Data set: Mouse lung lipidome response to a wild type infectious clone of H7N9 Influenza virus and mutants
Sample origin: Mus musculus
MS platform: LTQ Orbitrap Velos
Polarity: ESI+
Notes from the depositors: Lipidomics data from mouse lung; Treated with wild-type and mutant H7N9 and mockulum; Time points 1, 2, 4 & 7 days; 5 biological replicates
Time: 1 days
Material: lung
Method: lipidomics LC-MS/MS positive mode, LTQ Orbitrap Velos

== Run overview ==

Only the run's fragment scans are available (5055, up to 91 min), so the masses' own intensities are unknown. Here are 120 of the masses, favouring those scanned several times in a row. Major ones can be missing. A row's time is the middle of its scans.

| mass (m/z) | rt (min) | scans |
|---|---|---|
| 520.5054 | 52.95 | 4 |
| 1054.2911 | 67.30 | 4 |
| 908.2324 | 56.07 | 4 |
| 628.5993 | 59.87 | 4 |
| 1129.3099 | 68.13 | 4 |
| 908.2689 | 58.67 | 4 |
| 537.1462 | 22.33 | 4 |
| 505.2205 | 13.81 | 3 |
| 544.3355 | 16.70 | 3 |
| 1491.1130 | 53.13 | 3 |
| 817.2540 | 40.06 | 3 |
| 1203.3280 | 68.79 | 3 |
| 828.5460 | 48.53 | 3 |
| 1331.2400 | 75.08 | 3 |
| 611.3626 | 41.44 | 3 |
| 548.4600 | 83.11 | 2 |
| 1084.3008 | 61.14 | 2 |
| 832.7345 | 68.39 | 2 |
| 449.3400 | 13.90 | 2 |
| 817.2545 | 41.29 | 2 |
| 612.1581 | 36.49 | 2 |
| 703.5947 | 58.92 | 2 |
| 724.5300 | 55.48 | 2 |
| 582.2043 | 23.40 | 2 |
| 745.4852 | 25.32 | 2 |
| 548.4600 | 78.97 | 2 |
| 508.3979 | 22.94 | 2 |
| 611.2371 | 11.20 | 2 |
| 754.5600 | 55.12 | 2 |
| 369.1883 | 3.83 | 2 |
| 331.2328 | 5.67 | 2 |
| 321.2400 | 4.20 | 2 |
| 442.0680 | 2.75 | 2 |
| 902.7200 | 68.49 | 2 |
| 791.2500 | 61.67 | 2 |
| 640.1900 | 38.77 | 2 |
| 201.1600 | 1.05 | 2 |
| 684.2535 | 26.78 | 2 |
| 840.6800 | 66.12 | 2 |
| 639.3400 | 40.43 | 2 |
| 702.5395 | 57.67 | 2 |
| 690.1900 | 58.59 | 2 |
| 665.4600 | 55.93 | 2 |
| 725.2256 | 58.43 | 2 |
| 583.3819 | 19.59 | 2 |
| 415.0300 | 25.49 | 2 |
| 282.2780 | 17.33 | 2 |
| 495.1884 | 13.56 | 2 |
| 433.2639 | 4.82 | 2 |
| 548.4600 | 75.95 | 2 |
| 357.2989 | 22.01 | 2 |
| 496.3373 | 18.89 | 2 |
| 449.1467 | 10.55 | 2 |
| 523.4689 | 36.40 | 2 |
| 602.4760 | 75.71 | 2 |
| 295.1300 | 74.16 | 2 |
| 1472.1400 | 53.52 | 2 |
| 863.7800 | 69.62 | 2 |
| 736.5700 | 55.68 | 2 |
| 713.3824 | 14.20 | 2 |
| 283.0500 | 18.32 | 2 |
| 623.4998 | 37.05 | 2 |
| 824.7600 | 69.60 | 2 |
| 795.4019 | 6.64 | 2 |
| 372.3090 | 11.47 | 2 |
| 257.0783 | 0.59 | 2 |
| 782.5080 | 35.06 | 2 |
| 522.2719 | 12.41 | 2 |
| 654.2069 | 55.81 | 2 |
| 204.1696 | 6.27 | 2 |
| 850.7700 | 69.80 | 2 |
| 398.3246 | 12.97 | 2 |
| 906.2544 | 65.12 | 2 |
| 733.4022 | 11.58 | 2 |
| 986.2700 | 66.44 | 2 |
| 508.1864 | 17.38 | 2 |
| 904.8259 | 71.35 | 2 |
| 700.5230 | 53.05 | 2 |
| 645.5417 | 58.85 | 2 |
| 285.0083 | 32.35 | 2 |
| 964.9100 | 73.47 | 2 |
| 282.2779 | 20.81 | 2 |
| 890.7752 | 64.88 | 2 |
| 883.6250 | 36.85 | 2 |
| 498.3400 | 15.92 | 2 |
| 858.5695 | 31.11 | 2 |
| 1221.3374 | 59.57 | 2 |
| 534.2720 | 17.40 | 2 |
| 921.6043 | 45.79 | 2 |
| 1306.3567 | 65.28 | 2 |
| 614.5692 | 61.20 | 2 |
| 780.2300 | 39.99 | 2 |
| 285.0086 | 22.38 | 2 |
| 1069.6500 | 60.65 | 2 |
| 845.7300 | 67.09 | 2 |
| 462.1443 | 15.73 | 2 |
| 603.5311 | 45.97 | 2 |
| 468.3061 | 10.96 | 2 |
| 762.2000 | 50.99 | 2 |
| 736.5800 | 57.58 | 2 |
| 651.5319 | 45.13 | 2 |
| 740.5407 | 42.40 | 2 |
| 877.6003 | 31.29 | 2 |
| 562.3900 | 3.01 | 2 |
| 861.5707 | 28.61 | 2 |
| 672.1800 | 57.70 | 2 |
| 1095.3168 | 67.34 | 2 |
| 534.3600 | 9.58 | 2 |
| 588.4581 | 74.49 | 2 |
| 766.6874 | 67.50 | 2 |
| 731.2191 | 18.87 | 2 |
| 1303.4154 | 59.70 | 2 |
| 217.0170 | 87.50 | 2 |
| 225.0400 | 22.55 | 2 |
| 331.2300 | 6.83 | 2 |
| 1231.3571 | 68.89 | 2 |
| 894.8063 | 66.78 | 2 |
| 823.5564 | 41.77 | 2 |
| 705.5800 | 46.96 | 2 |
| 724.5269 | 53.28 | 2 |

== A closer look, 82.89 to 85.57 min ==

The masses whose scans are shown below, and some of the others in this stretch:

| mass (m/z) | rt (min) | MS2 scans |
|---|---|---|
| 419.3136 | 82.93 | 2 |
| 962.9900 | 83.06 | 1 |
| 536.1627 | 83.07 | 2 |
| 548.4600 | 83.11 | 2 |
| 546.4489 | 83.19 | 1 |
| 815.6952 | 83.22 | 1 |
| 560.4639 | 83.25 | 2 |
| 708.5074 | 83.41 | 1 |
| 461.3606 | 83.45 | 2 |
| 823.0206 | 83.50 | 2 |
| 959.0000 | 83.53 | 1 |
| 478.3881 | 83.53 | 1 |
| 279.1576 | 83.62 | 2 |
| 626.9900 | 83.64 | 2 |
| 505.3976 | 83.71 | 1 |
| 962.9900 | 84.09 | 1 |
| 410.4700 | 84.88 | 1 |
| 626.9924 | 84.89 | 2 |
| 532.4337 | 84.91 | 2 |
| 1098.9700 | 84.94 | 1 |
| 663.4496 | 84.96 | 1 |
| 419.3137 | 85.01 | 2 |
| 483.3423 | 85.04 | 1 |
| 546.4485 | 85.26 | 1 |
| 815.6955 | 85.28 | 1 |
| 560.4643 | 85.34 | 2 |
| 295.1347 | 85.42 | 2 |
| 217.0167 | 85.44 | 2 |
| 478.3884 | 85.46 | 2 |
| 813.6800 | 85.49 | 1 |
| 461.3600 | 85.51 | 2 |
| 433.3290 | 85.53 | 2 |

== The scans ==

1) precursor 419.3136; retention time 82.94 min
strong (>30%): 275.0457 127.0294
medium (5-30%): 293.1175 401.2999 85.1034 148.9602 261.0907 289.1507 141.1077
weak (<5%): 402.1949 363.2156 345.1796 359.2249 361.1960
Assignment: Ion formula probably C26H43O4+. A better scan would help confirm this. Some main peaks are unassigned, so the spectrum may be mixed.

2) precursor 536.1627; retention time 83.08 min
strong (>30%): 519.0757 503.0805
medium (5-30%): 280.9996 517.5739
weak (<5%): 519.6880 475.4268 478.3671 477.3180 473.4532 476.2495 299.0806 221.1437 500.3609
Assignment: Likely siloxane background ion. A better scan would help confirm this. Confidence 0.93.

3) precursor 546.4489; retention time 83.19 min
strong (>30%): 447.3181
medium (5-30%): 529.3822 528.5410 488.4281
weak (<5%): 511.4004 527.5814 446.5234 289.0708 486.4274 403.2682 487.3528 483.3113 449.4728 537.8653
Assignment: Ion formula probably C34H60NO4+. A better scan would help confirm this. Some main peaks are unassigned, so the spectrum may be mixed.

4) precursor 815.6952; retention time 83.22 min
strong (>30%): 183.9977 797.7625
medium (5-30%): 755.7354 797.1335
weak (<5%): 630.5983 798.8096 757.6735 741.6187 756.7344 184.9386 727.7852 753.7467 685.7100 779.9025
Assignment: Ion formula probably C47H96N2O6P+. A better scan would help confirm this. Some main peaks are unassigned, so the spectrum may be mixed.

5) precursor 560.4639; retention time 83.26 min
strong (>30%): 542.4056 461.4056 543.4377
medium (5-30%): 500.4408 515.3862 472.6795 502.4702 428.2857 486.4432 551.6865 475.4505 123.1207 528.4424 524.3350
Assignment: Ion formula probably C35H62NO4+. A better scan would help confirm this.

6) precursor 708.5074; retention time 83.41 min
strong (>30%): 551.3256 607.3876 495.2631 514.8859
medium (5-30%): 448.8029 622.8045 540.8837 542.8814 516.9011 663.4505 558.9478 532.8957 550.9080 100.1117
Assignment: Ranked ion formulas (unconfirmed): C44H71NO4P+ 0.14. Mass differences fit C2H7N to 663.4505. By mass alone: 100.1117 C6H14N+.

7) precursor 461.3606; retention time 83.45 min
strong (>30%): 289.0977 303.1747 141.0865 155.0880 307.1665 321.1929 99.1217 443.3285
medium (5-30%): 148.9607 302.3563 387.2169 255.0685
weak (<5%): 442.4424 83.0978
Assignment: Composition C29H49O4+; not identified further. A better scan would help confirm this. Some main peaks are unassigned, so the spectrum may be mixed.

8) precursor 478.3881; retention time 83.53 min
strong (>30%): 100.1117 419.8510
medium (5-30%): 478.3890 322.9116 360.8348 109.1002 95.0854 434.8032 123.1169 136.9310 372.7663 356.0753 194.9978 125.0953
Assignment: By mass alone: 123.1169 C9H15+, 109.1002 C8H13+, 100.1117 C6H14N+, 95.0854 C7H11+.

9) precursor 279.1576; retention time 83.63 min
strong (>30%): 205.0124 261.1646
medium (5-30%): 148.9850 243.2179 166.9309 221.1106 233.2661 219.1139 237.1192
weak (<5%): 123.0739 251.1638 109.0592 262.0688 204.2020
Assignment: Composition C16H23O4+; not identified further. A better scan would help confirm this. Some main peaks are unassigned, so the spectrum may be mixed.

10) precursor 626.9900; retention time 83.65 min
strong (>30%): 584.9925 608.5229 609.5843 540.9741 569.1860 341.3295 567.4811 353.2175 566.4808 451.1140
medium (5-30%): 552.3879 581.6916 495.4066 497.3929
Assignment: Likely inorganic or metal-containing ion. A better scan would help confirm this. Confidence 0.78.

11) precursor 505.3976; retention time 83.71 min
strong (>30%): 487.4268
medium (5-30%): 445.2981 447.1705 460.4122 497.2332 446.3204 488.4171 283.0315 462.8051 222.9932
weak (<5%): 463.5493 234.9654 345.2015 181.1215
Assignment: Ion formula probably C30H53N2O4+. A better scan would help confirm this. Some main peaks are unassigned, so the spectrum may be mixed.

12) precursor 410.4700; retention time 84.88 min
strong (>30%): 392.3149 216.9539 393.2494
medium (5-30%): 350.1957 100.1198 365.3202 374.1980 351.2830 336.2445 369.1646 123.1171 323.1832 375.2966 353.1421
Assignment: Ion formula probably C28H60N+.

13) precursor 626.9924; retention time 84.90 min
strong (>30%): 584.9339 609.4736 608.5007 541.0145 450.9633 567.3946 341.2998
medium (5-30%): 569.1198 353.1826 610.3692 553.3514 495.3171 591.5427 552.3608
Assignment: Likely inorganic or metal-containing ion. A better scan would help confirm this. Confidence 0.78.

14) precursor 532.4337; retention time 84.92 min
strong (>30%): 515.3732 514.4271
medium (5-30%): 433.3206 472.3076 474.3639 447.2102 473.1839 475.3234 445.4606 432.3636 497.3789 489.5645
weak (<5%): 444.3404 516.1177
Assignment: Ion formula probably C33H58NO4+.

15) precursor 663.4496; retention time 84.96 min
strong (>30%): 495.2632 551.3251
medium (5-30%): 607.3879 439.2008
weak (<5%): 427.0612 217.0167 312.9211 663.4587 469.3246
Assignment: Likely Tris(2,4-di-tert-butylphenyl)phosphate, CC(C)(C)c1ccc(OP(=O)(Oc2ccc(C(C)(C)C)cc2C(C)(C)C)Oc2ccc(C(C)(C)C)cc2C(C)(C)C)c(C(C)(C)C)c1 (C42H63O4P, [M+H]+). Confidence 0.80.
Candidates for C42H63O4P [M+H]+, with the chance of each: Tris(2,4-di-tert-butylphenyl)phosphate, CC(C)(C)c1ccc(OP(=O)(Oc2ccc(C(C)(C)C)cc2C(C)(C)C)Oc2ccc(C(C)(C)C)cc2C(C)(C)C)c(C(C)(C)C)c1: 0.80 | tris(3,5-ditert-butylphenyl) phosphate, CC(C)(C)c1cc(OP(=O)(Oc2cc(C(C)(C)C)cc(C(C)(C)C)c2)Oc2cc(C(C)(C)C)cc(C(C)(C)C)c2)cc(C(C)(C)C)c1: 0.04 | not listed: 0.16

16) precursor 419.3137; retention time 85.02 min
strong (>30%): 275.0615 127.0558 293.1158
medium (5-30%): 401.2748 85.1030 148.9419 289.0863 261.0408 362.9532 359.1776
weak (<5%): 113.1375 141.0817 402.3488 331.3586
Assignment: Ion formula probably C26H43O4+. A better scan would help confirm this. Some main peaks are unassigned, so the spectrum may be mixed.

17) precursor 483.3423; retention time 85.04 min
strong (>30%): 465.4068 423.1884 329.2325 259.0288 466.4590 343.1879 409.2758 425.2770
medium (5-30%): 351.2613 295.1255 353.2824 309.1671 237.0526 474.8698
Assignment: Ion formula probably C29H48NaO4+. Another ion of the same compound would help confirm this.

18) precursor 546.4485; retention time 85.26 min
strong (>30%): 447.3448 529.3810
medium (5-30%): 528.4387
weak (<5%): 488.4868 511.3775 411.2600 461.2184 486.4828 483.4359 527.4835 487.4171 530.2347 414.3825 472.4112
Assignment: Ion formula probably C34H60NO4+. Confidence 0.80.

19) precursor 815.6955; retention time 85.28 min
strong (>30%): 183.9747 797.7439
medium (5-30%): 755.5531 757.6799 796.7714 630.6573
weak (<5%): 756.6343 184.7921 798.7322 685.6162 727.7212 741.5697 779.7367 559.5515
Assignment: Composition C47H96N2O6P+; not identified further. A better scan would help confirm this.

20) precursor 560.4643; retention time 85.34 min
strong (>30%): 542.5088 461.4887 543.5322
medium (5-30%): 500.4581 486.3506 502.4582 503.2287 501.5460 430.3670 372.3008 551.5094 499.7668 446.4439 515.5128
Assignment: Ion formula probably C35H62NO4+. A better scan would help confirm this. Some main peaks are unassigned, so the spectrum may be mixed.

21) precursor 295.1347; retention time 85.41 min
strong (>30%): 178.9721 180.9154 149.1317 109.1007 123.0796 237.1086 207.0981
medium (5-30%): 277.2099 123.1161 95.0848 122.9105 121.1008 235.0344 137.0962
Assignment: Likely siloxane background ion. A better scan would help confirm this. Confidence 0.93.

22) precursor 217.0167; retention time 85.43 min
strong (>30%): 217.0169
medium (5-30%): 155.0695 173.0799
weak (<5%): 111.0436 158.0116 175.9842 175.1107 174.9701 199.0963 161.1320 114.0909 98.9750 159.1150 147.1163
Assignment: Mass differences fit C3H6 to 174.9701.

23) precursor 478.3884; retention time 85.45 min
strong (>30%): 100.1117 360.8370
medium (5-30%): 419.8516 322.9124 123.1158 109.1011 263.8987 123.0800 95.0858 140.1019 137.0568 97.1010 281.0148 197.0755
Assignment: By mass alone: 123.1158 C9H15+, 109.1011 C8H13+, 100.1117 C6H14N+, 97.1010 C7H13+, 95.0858 C7H11+.

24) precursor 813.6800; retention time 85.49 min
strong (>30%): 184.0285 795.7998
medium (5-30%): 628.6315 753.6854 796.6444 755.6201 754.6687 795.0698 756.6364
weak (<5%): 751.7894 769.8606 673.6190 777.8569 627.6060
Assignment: Ion formula probably C47H94N2O6P+. A better scan would help confirm this.

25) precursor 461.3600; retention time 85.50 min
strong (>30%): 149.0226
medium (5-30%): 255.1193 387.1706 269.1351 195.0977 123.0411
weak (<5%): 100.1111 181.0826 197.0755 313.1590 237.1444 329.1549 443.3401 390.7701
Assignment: C29H49O4+; most likely C29H48O4 as [M+H]+. No structure assigned. A better scan would help confirm this. Confidence 0.86.
Candidates for C29H48O4 [M+H]+, with the chance of each: 1-O-decyl 2-O-undecyl benzene-1,2-dicarboxylate, CCCCCCCCCCCOC(=O)c1ccccc1C(=O)OCCCCCCCCCC: 0.13 | 2-henicosoxycarbonylbenzoic acid, CCCCCCCCCCCCCCCCCCCCCOC(=O)c1ccccc1C(=O)O: 0.08 | not listed: 0.79

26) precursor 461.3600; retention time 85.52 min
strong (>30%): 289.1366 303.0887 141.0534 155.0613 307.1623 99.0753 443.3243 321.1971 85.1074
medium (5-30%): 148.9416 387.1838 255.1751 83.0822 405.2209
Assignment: Composition C29H49O4+; not identified further. A better scan would help confirm this. Some main peaks are unassigned, so the spectrum may be mixed.

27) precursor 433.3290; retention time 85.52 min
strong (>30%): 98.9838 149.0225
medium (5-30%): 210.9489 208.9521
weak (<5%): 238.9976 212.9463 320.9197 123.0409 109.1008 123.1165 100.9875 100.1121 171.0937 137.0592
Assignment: Ion formula probably C27H45O4+. Some main peaks are unassigned, so the spectrum may be mixed.

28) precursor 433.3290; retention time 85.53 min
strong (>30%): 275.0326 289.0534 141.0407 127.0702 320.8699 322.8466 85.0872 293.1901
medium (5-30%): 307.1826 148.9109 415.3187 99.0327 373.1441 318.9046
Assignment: Ion formula probably C27H45O4+. Some main peaks are unassigned, so the spectrum may be mixed.

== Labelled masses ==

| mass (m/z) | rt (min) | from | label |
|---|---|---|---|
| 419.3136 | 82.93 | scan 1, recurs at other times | tentatively C26H43O4+ (the spectrum may be mixed) (perhaps background, or a peak's tail) |
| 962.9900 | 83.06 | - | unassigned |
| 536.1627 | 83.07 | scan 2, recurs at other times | probably a siloxane background ion (perhaps background, or a peak's tail) |
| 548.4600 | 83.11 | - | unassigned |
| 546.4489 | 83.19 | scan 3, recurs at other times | tentatively C34H60NO4+ (the spectrum may be mixed) (perhaps background, or a peak's tail) |
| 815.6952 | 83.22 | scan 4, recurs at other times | tentatively C47H96N2O6P+ (the spectrum may be mixed) (perhaps background, or a peak's tail) |
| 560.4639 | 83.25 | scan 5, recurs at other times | tentatively C35H62NO4+ (perhaps background, or a peak's tail) |
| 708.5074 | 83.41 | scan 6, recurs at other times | unassigned (perhaps background, or a peak's tail) |
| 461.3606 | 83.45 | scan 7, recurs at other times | probably C29H49O4+ (the spectrum may be mixed) (perhaps background, or a peak's tail) |
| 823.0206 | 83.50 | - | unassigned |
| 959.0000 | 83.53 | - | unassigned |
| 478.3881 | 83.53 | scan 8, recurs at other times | unassigned (perhaps background, or a peak's tail) |
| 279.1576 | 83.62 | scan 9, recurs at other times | probably C16H23O4+ (the spectrum may be mixed) (perhaps background, or a peak's tail) |
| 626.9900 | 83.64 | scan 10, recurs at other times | probably an inorganic or metal-containing ion (perhaps background, or a peak's tail) |
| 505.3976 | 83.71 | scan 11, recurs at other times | tentatively C30H53N2O4+ (the spectrum may be mixed) (perhaps background, or a peak's tail) |
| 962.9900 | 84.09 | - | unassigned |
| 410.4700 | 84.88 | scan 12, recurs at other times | tentatively C28H60N+ (perhaps background, or a peak's tail) |
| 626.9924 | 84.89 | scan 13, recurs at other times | probably an inorganic or metal-containing ion (perhaps background, or a peak's tail) |
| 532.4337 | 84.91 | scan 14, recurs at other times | tentatively C33H58NO4+ (perhaps background, or a peak's tail) |
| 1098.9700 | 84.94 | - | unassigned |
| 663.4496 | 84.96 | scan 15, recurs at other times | likely Tris(2,4-di-tert-butylphenyl)phosphate, C42H63O4P [M+H]+, usually a lab contaminant (perhaps background, or a peak's tail) |
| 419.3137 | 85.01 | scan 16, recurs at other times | tentatively C26H43O4+ (the spectrum may be mixed) (perhaps background, or a peak's tail) |
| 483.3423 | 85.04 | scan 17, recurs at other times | tentatively C29H48NaO4+ (perhaps background, or a peak's tail) |
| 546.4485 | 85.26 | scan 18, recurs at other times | tentatively C34H60NO4+ (perhaps background, or a peak's tail) |
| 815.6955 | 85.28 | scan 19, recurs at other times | probably C47H96N2O6P+ (perhaps background, or a peak's tail) |
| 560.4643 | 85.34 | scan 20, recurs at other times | tentatively C35H62NO4+ (the spectrum may be mixed) (perhaps background, or a peak's tail) |
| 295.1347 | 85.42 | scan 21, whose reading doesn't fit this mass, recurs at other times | unassigned (perhaps background, or a peak's tail) |
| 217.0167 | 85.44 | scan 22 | unassigned |
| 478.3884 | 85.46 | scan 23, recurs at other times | unassigned (perhaps background, or a peak's tail) |
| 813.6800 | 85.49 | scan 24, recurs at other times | tentatively C47H94N2O6P+ (perhaps background, or a peak's tail) |
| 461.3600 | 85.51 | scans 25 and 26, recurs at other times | probably C29H48O4 [M+H]+ (perhaps background, or a peak's tail) |
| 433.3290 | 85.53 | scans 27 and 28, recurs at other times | tentatively C27H45O4+ (the spectrum may be mixed) (perhaps background, or a peak's tail) |